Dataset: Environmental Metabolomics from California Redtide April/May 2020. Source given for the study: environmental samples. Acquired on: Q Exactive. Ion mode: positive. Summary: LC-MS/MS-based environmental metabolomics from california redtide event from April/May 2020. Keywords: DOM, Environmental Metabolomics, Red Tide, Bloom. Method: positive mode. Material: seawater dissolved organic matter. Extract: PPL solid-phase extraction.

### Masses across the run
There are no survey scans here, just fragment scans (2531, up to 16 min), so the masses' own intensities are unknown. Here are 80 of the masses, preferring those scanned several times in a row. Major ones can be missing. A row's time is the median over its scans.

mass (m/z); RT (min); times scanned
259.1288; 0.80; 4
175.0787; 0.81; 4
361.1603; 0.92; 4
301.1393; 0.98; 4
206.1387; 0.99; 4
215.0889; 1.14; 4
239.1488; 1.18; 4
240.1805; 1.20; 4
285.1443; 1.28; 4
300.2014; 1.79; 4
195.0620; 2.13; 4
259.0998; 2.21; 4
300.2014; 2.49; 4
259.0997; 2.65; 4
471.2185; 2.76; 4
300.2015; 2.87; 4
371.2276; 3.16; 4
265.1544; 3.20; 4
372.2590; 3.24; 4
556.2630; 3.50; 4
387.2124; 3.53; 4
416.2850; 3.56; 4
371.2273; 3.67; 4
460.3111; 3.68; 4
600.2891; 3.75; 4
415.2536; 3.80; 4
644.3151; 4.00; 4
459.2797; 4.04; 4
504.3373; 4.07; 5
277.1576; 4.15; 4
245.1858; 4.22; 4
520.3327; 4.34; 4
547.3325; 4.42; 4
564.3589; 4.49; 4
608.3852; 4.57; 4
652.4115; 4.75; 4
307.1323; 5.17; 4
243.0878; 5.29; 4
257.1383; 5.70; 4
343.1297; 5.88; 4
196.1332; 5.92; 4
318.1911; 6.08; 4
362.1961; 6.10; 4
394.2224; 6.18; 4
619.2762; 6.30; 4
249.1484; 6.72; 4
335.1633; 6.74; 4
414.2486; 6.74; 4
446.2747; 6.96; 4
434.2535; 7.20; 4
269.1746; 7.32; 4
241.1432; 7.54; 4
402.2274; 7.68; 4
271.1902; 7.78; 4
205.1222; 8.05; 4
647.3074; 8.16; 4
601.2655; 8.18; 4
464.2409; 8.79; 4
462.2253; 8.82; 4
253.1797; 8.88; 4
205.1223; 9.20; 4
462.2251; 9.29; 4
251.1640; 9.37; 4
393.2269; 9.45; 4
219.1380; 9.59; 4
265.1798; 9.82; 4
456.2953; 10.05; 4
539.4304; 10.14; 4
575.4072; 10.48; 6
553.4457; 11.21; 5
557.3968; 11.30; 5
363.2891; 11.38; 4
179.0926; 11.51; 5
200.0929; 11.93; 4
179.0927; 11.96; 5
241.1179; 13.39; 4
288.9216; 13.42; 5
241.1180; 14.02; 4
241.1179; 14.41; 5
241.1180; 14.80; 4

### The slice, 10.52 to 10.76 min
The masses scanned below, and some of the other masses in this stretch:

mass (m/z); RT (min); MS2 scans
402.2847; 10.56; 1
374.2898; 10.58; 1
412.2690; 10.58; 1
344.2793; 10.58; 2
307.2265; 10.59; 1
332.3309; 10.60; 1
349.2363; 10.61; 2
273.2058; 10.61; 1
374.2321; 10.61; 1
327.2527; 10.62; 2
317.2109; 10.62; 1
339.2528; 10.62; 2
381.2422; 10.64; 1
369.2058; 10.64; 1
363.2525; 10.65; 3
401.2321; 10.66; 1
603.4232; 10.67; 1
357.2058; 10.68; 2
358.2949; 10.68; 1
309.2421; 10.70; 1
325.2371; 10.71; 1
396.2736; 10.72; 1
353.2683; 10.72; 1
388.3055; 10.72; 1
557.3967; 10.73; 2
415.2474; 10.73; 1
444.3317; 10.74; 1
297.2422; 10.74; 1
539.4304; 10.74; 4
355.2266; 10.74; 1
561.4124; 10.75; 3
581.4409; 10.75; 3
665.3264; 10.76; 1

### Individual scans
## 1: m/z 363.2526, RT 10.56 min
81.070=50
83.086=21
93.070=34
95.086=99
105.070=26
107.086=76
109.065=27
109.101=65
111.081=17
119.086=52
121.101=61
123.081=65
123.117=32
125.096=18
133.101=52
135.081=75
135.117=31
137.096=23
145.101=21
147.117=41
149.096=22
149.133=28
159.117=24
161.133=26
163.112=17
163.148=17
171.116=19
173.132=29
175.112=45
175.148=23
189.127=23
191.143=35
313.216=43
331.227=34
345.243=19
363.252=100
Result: The ion is C22H35O4+. Confidence 0.93.
Peak formulas, by exact mass:
  81.070 C6H9+
  83.086 C6H11+
  93.070 C7H9+
  95.086 C7H11+
  105.070 C8H9+
  107.086 C8H11+
  109.065 C7H9O+
  109.101 C8H13+
  111.081 C7H11O+
  119.086 C9H11+
  123.117 C9H15+
  125.096 C8H13O+
  135.081 C9H11O+
  135.117 C10H15+
  137.096 C9H13O+
  147.117 C11H15+
  149.096 C10H13O+
  149.133 C11H17+
  159.117 C12H15+
  161.133 C12H17+
  163.112 C11H15O+
  163.148 C12H19+
  171.116 C13H15+ loss of C9H20O4
  173.132 C13H17+ loss of C9H18O4
  175.112 C12H15O+ loss of C10H20O3
  175.148 C13H19+ loss of C9H16O4
  189.127 C13H17O+ loss of C9H18O3
  191.143 C13H19O+ loss of C9H16O3
  313.216 C21H29O2+
  331.227 C21H31O3+ loss of CH4O
  345.243 C22H33O3+ loss of H2O
  363.252 precursor

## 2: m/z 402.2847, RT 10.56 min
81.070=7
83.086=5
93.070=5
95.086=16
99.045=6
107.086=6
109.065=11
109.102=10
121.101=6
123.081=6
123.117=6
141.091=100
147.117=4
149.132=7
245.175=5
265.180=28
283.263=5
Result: Ion C21H40NO6+, likely [M+NH4]+ of C21H36O6; structure open. Confidence 0.85.
Peak formulas, by exact mass:
  81.070 C6H9+
  83.086 C6H11+
  93.070 C7H9+
  95.086 C7H11+
  99.045 C5H7O2+
  107.086 C8H11+
  109.065 C7H9O+
  109.102 C8H13+
  123.117 C9H15+
  141.091 C8H13O2+
  147.117 C11H15+
  149.132 C11H17+
  245.175 C13H25O4+ loss of C8H15NO2
  283.263 C18H35O2+ loss of C3H5NO4

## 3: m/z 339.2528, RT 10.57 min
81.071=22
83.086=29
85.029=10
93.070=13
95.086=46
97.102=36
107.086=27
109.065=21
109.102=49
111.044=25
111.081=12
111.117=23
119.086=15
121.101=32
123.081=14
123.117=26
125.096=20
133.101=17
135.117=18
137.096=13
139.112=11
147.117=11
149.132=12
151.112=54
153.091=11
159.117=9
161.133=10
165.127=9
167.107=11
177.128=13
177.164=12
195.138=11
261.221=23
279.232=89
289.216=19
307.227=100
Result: The ion is C20H35O4+. Confidence 1.00.
Peak formulas, by exact mass:
  81.071 C6H9+
  83.086 C6H11+
  85.029 C4H5O2+
  93.070 C7H9+
  95.086 C7H11+
  97.102 C7H13+
  107.086 C8H11+
  109.065 C7H9O+
  109.102 C8H13+
  111.044 C6H7O2+
  111.081 C7H11O+
  111.117 C8H15+
  119.086 C9H11+
  123.117 C9H15+
  125.096 C8H13O+
  135.117 C10H15+
  137.096 C9H13O+
  139.112 C9H15O+
  147.117 C11H15+ loss of C9H20O4
  149.132 C11H17+ loss of C9H18O4
  151.112 C10H15O+ loss of C10H20O3
  153.091 C9H13O2+ loss of C11H22O2
  159.117 C12H15+
  161.133 C12H17+ loss of C8H18O4
  165.127 C11H17O+ loss of C9H18O3
  167.107 C10H15O2+ loss of C10H20O2
  177.128 C12H17O+ loss of C8H18O3
  177.164 C13H21+ loss of C7H14O4
  195.138 C12H19O2+ loss of C8H16O2
  261.221 C18H29O+ loss of C2H6O3
  279.232 C18H31O2+ loss of C2H4O2
  289.216 C19H29O2+
  307.227 C19H31O3+ loss of CH4O

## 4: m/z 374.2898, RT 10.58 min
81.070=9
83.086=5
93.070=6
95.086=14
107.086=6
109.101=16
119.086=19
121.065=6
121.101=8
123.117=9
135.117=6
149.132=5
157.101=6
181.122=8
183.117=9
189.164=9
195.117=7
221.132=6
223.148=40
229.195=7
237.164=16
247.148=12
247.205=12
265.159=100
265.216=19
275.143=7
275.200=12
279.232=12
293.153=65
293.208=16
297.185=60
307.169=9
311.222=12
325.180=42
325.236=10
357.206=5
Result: Ion C20H40NO5+, likely [M+NH4]+ of C20H36O5; structure open. Much of the strong signal is not assigned to this ion.

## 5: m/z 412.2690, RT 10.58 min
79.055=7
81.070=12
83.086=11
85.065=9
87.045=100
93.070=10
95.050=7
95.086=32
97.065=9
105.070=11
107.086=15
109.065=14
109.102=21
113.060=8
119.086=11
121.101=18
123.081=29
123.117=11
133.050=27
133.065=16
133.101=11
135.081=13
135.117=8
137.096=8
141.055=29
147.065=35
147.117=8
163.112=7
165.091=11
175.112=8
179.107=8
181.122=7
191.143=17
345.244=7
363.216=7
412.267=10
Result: Ion C22H38NO6+, likely [M+NH4]+ of C22H34O6; structure open. Confidence 0.86.
Peak formulas, by exact mass:
  79.055 C6H7+
  81.070 C6H9+
  83.086 C6H11+
  85.065 C5H9O+
  87.045 C4H7O2+
  93.070 C7H9+
  95.050 C6H7O+
  95.086 C7H11+
  97.065 C6H9O+
  105.070 C8H9+
  107.086 C8H11+
  109.065 C7H9O+
  109.102 C8H13+
  113.060 C6H9O2+
  119.086 C9H11+
  123.117 C9H15+
  133.050 C5H9O4+
  133.065 C9H9O+
  135.081 C9H11O+
  135.117 C10H15+
  137.096 C9H13O+
  141.055 C7H9O3+
  147.065 C6H11O4+
  147.117 C11H15+
  163.112 C11H15O+
  165.091 C10H13O2+
  175.112 C12H15O+
  179.107 C11H15O2+
  181.122 C11H17O2+
  191.143 C13H19O+
  363.216 C21H31O5+
  412.267 precursor

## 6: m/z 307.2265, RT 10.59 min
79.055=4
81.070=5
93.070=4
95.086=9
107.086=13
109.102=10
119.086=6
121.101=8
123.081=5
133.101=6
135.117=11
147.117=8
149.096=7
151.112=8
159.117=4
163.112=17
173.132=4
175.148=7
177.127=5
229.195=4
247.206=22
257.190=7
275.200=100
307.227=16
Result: The ion is C19H31O3+. Confidence 1.00.
Peak formulas, by exact mass:
  79.055 C6H7+
  81.070 C6H9+
  93.070 C7H9+
  95.086 C7H11+
  107.086 C8H11+
  109.102 C8H13+ loss of C11H18O3
  119.086 C9H11+ loss of C10H20O3
  135.117 C10H15+ loss of C9H16O3
  147.117 C11H15+ loss of C8H16O3
  149.096 C10H13O+ loss of C9H18O2
  151.112 C10H15O+ loss of C9H16O2
  159.117 C12H15+ loss of C7H16O3
  163.112 C11H15O+ loss of C8H16O2
  173.132 C13H17+ loss of C6H14O3
  175.148 C13H19+ loss of C6H12O3
  177.127 C12H17O+ loss of C7H14O2
  229.195 C17H25+ loss of C2H6O3
  247.206 C17H27O+ loss of C2H4O2
  257.190 C18H25O+
  275.200 C18H27O2+ loss of CH4O
  307.227 precursor

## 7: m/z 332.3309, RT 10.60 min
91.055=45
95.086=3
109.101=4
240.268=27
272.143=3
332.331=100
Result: Benzyl-dimethyl-tetradecylammonium, CCCCCCCCCCCCCC[N+](C)(C)Cc1ccccc1 or a close isomer (C23H42N, [M]+). Confidence 0.92. Class: Benzene and substituted derivatives.
Peak formulas, by exact mass:
  91.055 C7H7+
  95.086 C7H11+
  109.101 C8H13+
  240.268 C16H34N+ loss of C7H8
  332.331 precursor

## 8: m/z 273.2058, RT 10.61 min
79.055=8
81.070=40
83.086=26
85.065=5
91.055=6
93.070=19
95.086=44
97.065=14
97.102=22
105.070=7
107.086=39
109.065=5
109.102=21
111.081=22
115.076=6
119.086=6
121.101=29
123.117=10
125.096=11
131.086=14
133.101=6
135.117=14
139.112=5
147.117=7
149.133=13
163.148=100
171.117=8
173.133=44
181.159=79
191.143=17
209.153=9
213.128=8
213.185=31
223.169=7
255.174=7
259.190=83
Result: Ion C15H29O4+, likely [M+H]+ of C15H28O4; structure open. Confidence 0.99.
Peak formulas, by exact mass:
  79.055 C6H7+
  81.070 C6H9+ loss of C9H20O4
  83.086 C6H11+ loss of C9H18O4
  85.065 C5H9O+ loss of C10H20O3
  91.055 C7H7+
  93.070 C7H9+
  95.086 C7H11+ loss of C8H18O4
  97.065 C6H9O+ loss of C9H20O3
  97.102 C7H13+ loss of C8H16O4
  105.070 C8H9+
  107.086 C8H11+
  109.065 C7H9O+
  109.102 C8H13+ loss of C7H16O4
  111.081 C7H11O+ loss of C8H18O3
  115.076 C6H11O2+ loss of C9H18O2
  119.086 C9H11+
  123.117 C9H15+ loss of C6H14O4
  125.096 C8H13O+ loss of C7H16O3
  131.086 C10H11+
  135.117 C10H15+
  139.112 C9H15O+ loss of C6H14O3
  147.117 C11H15+
  149.133 C11H17+
  163.148 C12H19+
  171.117 C13H15+
  173.133 C13H17+
  181.159 C12H21O+ loss of C3H8O3
  191.143 C13H19O+
  209.153 C13H21O2+
  213.185 C13H25O2+ loss of C2H4O2
  223.169 C14H23O2+
  259.190 C14H27O4+ loss of CH2
Candidates for C15H28O4 [M+H]+, with the chance of each:
  Dimethyl brassylate, COC(=O)CCCCCCCCCCCC(=O)OC, p=0.15
  other, p=0.85

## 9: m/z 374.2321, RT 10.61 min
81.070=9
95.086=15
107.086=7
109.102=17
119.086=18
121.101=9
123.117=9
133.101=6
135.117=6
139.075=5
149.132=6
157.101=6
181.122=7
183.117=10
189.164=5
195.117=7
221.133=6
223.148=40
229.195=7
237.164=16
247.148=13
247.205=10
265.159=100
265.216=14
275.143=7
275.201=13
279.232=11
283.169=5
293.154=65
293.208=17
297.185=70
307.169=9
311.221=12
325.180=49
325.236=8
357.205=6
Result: Tentative composition C22H32NO4+. Confidence 0.65.
Peak formulas, by exact mass:
  81.070 C6H9+
  95.086 C7H11+
  107.086 C8H11+
  109.102 C8H13+
  119.086 C9H11+
  123.117 C9H15+
  135.117 C10H15+
  139.075 C8H11O2+
  149.132 C11H17+
  157.101 C12H13+
  181.122 C11H17O2+ loss of C11H15NO2
  183.117 C14H15+ loss of C8H17NO4
  189.164 C14H21+ loss of C8H11NO4
  195.117 C15H15+ loss of C7H17NO4
  223.148 C17H19+ loss of C5H13NO4
  229.195 C17H25+ loss of C5H7NO4
  237.164 C18H21+ loss of C4H11NO4
  247.148 C19H19+
  247.205 C17H27O+ loss of C5H5NO3
  265.159 C19H21O+
  265.216 C17H29O2+ loss of C5H3NO2
  275.143 C20H19O+
  275.201 C18H27O2+ loss of C4H5NO2
  283.169 C19H23O2+ loss of C3H9NO2
  293.154 C20H21O2+
  297.185 C20H25O2+ loss of C2H7NO2
  307.169 C21H23O2+
  325.180 C21H25O3+

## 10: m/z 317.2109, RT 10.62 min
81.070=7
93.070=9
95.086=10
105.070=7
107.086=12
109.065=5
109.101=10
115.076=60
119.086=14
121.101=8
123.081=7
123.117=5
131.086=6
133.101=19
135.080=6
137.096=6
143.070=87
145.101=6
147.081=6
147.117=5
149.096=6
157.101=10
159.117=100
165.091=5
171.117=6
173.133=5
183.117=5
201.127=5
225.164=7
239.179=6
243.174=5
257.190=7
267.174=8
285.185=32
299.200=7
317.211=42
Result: The ion is C20H29O3+. Confidence 1.00.
Peak formulas, by exact mass:
  81.070 C6H9+
  93.070 C7H9+
  95.086 C7H11+
  105.070 C8H9+
  107.086 C8H11+
  109.065 C7H9O+
  109.101 C8H13+
  115.076 C6H11O2+
  119.086 C9H11+ loss of C11H18O3
  123.117 C9H15+ loss of C11H14O3
  131.086 C10H11+ loss of C10H18O3
  135.080 C9H11O+ loss of C11H18O2
  137.096 C9H13O+ loss of C11H16O2
  143.070 C7H11O3+ loss of C13H18
  147.081 C10H11O+ loss of C10H18O2
  147.117 C11H15+ loss of C9H14O3
  149.096 C10H13O+ loss of C10H16O2
  157.101 C12H13+ loss of C8H16O3
  159.117 C12H15+ loss of C8H14O3
  165.091 C10H13O2+ loss of C10H16O
  171.117 C13H15+ loss of C7H14O3
  173.133 C13H17+ loss of C7H12O3
  183.117 C14H15+ loss of C6H14O3
  201.127 C14H17O+ loss of C6H12O2
  225.164 C17H21+ loss of C3H8O3
  239.179 C18H23+ loss of C2H6O3
  243.174 C17H23O+ loss of C3H6O2
  257.190 C18H25O+ loss of C2H4O2
  267.174 C19H23O+
  285.185 C19H25O2+ loss of CH4O
  299.200 C20H27O2+ loss of H2O
  317.211 precursor

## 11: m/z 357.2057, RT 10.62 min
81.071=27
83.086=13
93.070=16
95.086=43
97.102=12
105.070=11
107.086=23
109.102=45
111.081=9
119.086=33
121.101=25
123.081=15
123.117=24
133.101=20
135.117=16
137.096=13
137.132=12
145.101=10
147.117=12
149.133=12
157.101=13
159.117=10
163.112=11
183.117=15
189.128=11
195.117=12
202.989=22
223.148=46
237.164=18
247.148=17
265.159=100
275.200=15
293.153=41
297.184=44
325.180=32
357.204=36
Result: The ion is C22H29O4+. Confidence 1.00.
Peak formulas, by exact mass:
  81.071 C6H9+
  83.086 C6H11+
  93.070 C7H9+
  95.086 C7H11+
  97.102 C7H13+
  105.070 C8H9+
  107.086 C8H11+
  109.102 C8H13+
  111.081 C7H11O+
  119.086 C9H11+
  123.117 C9H15+
  135.117 C10H15+
  137.096 C9H13O+
  137.132 C10H17+
  147.117 C11H15+
  149.133 C11H17+
  157.101 C12H13+
  159.117 C12H15+ loss of C10H14O4
  163.112 C11H15O+ loss of C11H14O3
  183.117 C14H15+ loss of C8H14O4
  189.128 C13H17O+ loss of C9H12O3
  195.117 C15H15+ loss of C7H14O4
  223.148 C17H19+ loss of C5H10O4
  237.164 C18H21+ loss of C4H8O4
  247.148 C19H19+
  265.159 C19H21O+ loss of C3H8O3
  275.200 C18H27O2+ loss of C4H2O2
  293.153 C20H21O2+
  325.180 C21H25O3+ loss of CH4O
  357.204 precursor

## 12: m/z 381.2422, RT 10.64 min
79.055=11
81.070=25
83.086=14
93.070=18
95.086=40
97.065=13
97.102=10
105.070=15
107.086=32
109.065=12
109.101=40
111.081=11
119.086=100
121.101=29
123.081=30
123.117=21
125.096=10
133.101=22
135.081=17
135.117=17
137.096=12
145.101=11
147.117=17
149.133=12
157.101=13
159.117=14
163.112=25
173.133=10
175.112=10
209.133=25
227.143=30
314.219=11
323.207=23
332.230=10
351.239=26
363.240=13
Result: The ion is C25H33O3+. Confidence 1.00.
Peak formulas, by exact mass:
  79.055 C6H7+
  81.070 C6H9+
  83.086 C6H11+
  93.070 C7H9+
  95.086 C7H11+
  97.065 C6H9O+
  97.102 C7H13+
  105.070 C8H9+
  107.086 C8H11+
  109.065 C7H9O+
  109.101 C8H13+
  111.081 C7H11O+
  119.086 C9H11+
  123.117 C9H15+
  125.096 C8H13O+
  135.081 C9H11O+
  135.117 C10H15+
  137.096 C9H13O+
  147.117 C11H15+
  149.133 C11H17+
  157.101 C12H13+
  159.117 C12H15+
  163.112 C11H15O+
  173.133 C13H17+
  175.112 C12H15O+
  209.133 C16H17+ loss of C9H16O3
  227.143 C16H19O+ loss of C9H14O2

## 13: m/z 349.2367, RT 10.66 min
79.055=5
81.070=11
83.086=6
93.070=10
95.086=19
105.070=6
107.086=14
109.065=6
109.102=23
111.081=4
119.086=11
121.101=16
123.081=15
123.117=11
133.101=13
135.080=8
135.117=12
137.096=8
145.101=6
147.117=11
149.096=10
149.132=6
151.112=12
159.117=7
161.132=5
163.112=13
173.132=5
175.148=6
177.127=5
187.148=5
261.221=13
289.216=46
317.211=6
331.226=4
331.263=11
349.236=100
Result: Comes out with scan 2, and together they fit one molecule, C21H36O6, as [M+NH4]+ there and [M+H-2H2O]+ here. That would make the ion C21H33O4+.
Peak formulas, by exact mass:
  81.070 C6H9+
  83.086 C6H11+
  93.070 C7H9+
  95.086 C7H11+
  105.070 C8H9+
  107.086 C8H11+
  109.065 C7H9O+
  109.102 C8H13+
  111.081 C7H11O+
  119.086 C9H11+
  123.117 C9H15+
  135.080 C9H11O+
  135.117 C10H15+
  137.096 C9H13O+
  147.117 C11H15+
  149.096 C10H13O+
  149.132 C11H17+
  159.117 C12H15+ loss of C9H18O4
  161.132 C12H17+ loss of C9H16O4
  163.112 C11H15O+ loss of C10H18O3
  173.132 C13H17+ loss of C8H16O4
  175.148 C13H19+ loss of C8H14O4
  177.127 C12H17O+ loss of C9H16O3
  187.148 C14H19+ loss of C7H14O4
  289.216 C19H29O2+ loss of C2H4O2
  349.236 precursor

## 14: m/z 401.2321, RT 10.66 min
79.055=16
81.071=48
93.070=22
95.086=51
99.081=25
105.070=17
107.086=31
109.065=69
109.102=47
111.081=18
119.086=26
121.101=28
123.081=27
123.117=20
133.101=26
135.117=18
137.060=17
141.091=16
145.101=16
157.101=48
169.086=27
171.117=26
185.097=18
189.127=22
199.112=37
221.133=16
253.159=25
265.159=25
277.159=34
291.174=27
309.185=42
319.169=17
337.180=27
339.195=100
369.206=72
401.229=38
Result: Tentative composition C24H33O5+. Confidence 0.79.
Peak formulas, by exact mass:
  79.055 C6H7+
  81.071 C6H9+
  93.070 C7H9+
  95.086 C7H11+
  99.081 C6H11O+
  105.070 C8H9+
  107.086 C8H11+
  109.065 C7H9O+
  109.102 C8H13+
  111.081 C7H11O+
  119.086 C9H11+
  123.117 C9H15+
  135.117 C10H15+
  137.060 C8H9O2+
  141.091 C8H13O2+
  157.101 C12H13+
  169.086 C9H13O3+
  171.117 C13H15+
  185.097 C13H13O+
  189.127 C13H17O+
  199.112 C14H15O+
  221.133 C17H17+ loss of C7H16O5
  253.159 C18H21O+ loss of C6H12O4
  265.159 C19H21O+ loss of C5H12O4
  291.174 C21H23O+
  309.185 C21H25O2+ loss of C3H8O3
  319.169 C22H23O2+
  337.180 C22H25O3+
  339.195 C22H27O3+ loss of C2H6O2
  369.206 C23H29O4+ loss of CH4O
  401.229 precursor

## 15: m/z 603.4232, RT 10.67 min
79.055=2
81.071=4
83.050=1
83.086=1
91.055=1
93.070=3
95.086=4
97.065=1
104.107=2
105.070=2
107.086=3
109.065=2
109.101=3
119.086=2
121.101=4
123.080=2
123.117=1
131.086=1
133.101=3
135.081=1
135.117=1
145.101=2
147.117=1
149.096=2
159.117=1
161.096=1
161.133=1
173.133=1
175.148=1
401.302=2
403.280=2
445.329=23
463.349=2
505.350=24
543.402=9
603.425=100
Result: Losses from the precursor: C2H4O2 to 543.402. Small ions: 173.133 C13H17+, 161.133 C12H17+, 159.117 C12H15+, 149.096 C10H13O+, 147.117 C11H15+, 135.117 C10H15+, 135.081 C9H11O+, 131.086 C10H11+, 123.117 C9H15+, 119.086 C9H11+, 109.101 C8H13+, 109.065 C7H9O+, 107.086 C8H11+, 105.070 C8H9+, 104.107 C5H14NO+, 97.065 C6H9O+, 95.086 C7H11+, 93.070 C7H9+, 83.086 C6H11+. Formula: undetermined. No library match.

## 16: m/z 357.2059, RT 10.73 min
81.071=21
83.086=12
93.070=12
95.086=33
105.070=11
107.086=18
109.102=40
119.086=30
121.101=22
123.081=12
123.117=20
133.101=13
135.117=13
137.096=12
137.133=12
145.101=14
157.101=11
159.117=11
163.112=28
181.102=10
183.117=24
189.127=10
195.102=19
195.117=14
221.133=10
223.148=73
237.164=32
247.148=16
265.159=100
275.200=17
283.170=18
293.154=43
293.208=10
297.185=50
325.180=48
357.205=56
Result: The ion is C22H29O4+. Confidence 1.00.
Peak formulas, by exact mass:
  81.071 C6H9+
  83.086 C6H11+
  93.070 C7H9+
  95.086 C7H11+
  105.070 C8H9+
  107.086 C8H11+
  109.102 C8H13+
  119.086 C9H11+
  123.117 C9H15+
  135.117 C10H15+
  137.096 C9H13O+
  137.133 C10H17+
  157.101 C12H13+
  159.117 C12H15+ loss of C10H14O4
  163.112 C11H15O+ loss of C11H14O3
  181.102 C14H13+ loss of C8H16O4
  183.117 C14H15+ loss of C8H14O4
  189.127 C13H17O+ loss of C9H12O3
  195.102 C11H15O3+ loss of C11H14O
  195.117 C15H15+ loss of C7H14O4
  221.133 C17H17+ loss of C5H12O4
  223.148 C17H19+ loss of C5H10O4
  237.164 C18H21+ loss of C4H8O4
  247.148 C19H19+
  265.159 C19H21O+ loss of C3H8O3
  275.200 C18H27O2+ loss of C4H2O2
  283.170 C19H23O2+ loss of C3H6O2
  293.154 C20H21O2+
  297.185 C20H25O2+ loss of C2H4O2
  325.180 C21H25O3+ loss of CH4O
  357.205 precursor

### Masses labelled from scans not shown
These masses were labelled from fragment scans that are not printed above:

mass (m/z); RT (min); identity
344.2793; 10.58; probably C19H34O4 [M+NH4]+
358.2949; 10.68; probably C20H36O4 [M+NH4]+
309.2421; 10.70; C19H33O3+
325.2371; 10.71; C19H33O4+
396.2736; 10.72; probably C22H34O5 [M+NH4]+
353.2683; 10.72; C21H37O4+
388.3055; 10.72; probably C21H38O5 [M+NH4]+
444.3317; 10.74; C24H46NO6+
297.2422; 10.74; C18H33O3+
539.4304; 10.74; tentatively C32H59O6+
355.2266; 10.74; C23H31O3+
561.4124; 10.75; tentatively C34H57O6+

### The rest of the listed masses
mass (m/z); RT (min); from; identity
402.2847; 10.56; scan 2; probably C21H36O6 [M+NH4]+
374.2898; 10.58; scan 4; probably C20H36O5 [M+NH4]+ (the spectrum may be mixed)
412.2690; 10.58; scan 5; probably C22H34O6 [M+NH4]+
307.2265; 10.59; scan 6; C19H31O3+
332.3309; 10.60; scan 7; Benzyl-dimethyl-tetradecylammonium or an isomer, C23H42N [M]+, usually a lab contaminant
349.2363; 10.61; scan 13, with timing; probably [M+H-2H2O]+ of the molecule that gives 402.2847 (C21H36O6)
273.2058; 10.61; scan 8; probably C15H28O4 [M+H]+
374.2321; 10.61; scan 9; tentatively C22H32NO4+
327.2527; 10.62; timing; probably [M+H]+ of the molecule that gives 344.2793 (C19H34O4)
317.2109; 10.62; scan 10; C20H29O3+
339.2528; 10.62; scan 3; C20H35O4+
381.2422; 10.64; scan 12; C25H33O3+
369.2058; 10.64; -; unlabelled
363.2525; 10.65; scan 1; C22H35O4+
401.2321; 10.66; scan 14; tentatively C24H33O5+
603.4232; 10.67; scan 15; unlabelled
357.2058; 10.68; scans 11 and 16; C22H29O4+
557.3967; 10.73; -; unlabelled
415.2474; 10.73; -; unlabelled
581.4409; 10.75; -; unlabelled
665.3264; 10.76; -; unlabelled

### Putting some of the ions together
- At 10.56 min, 2 masses probably come from one molecule, C21H36O6: 402.2847 [M+NH4]+ and 349.2363 [M+H-2H2O]+.
- At 10.58 min, 2 masses probably come from one molecule, C19H34O4: 344.2793 [M+NH4]+ and 327.2527 [M+H]+.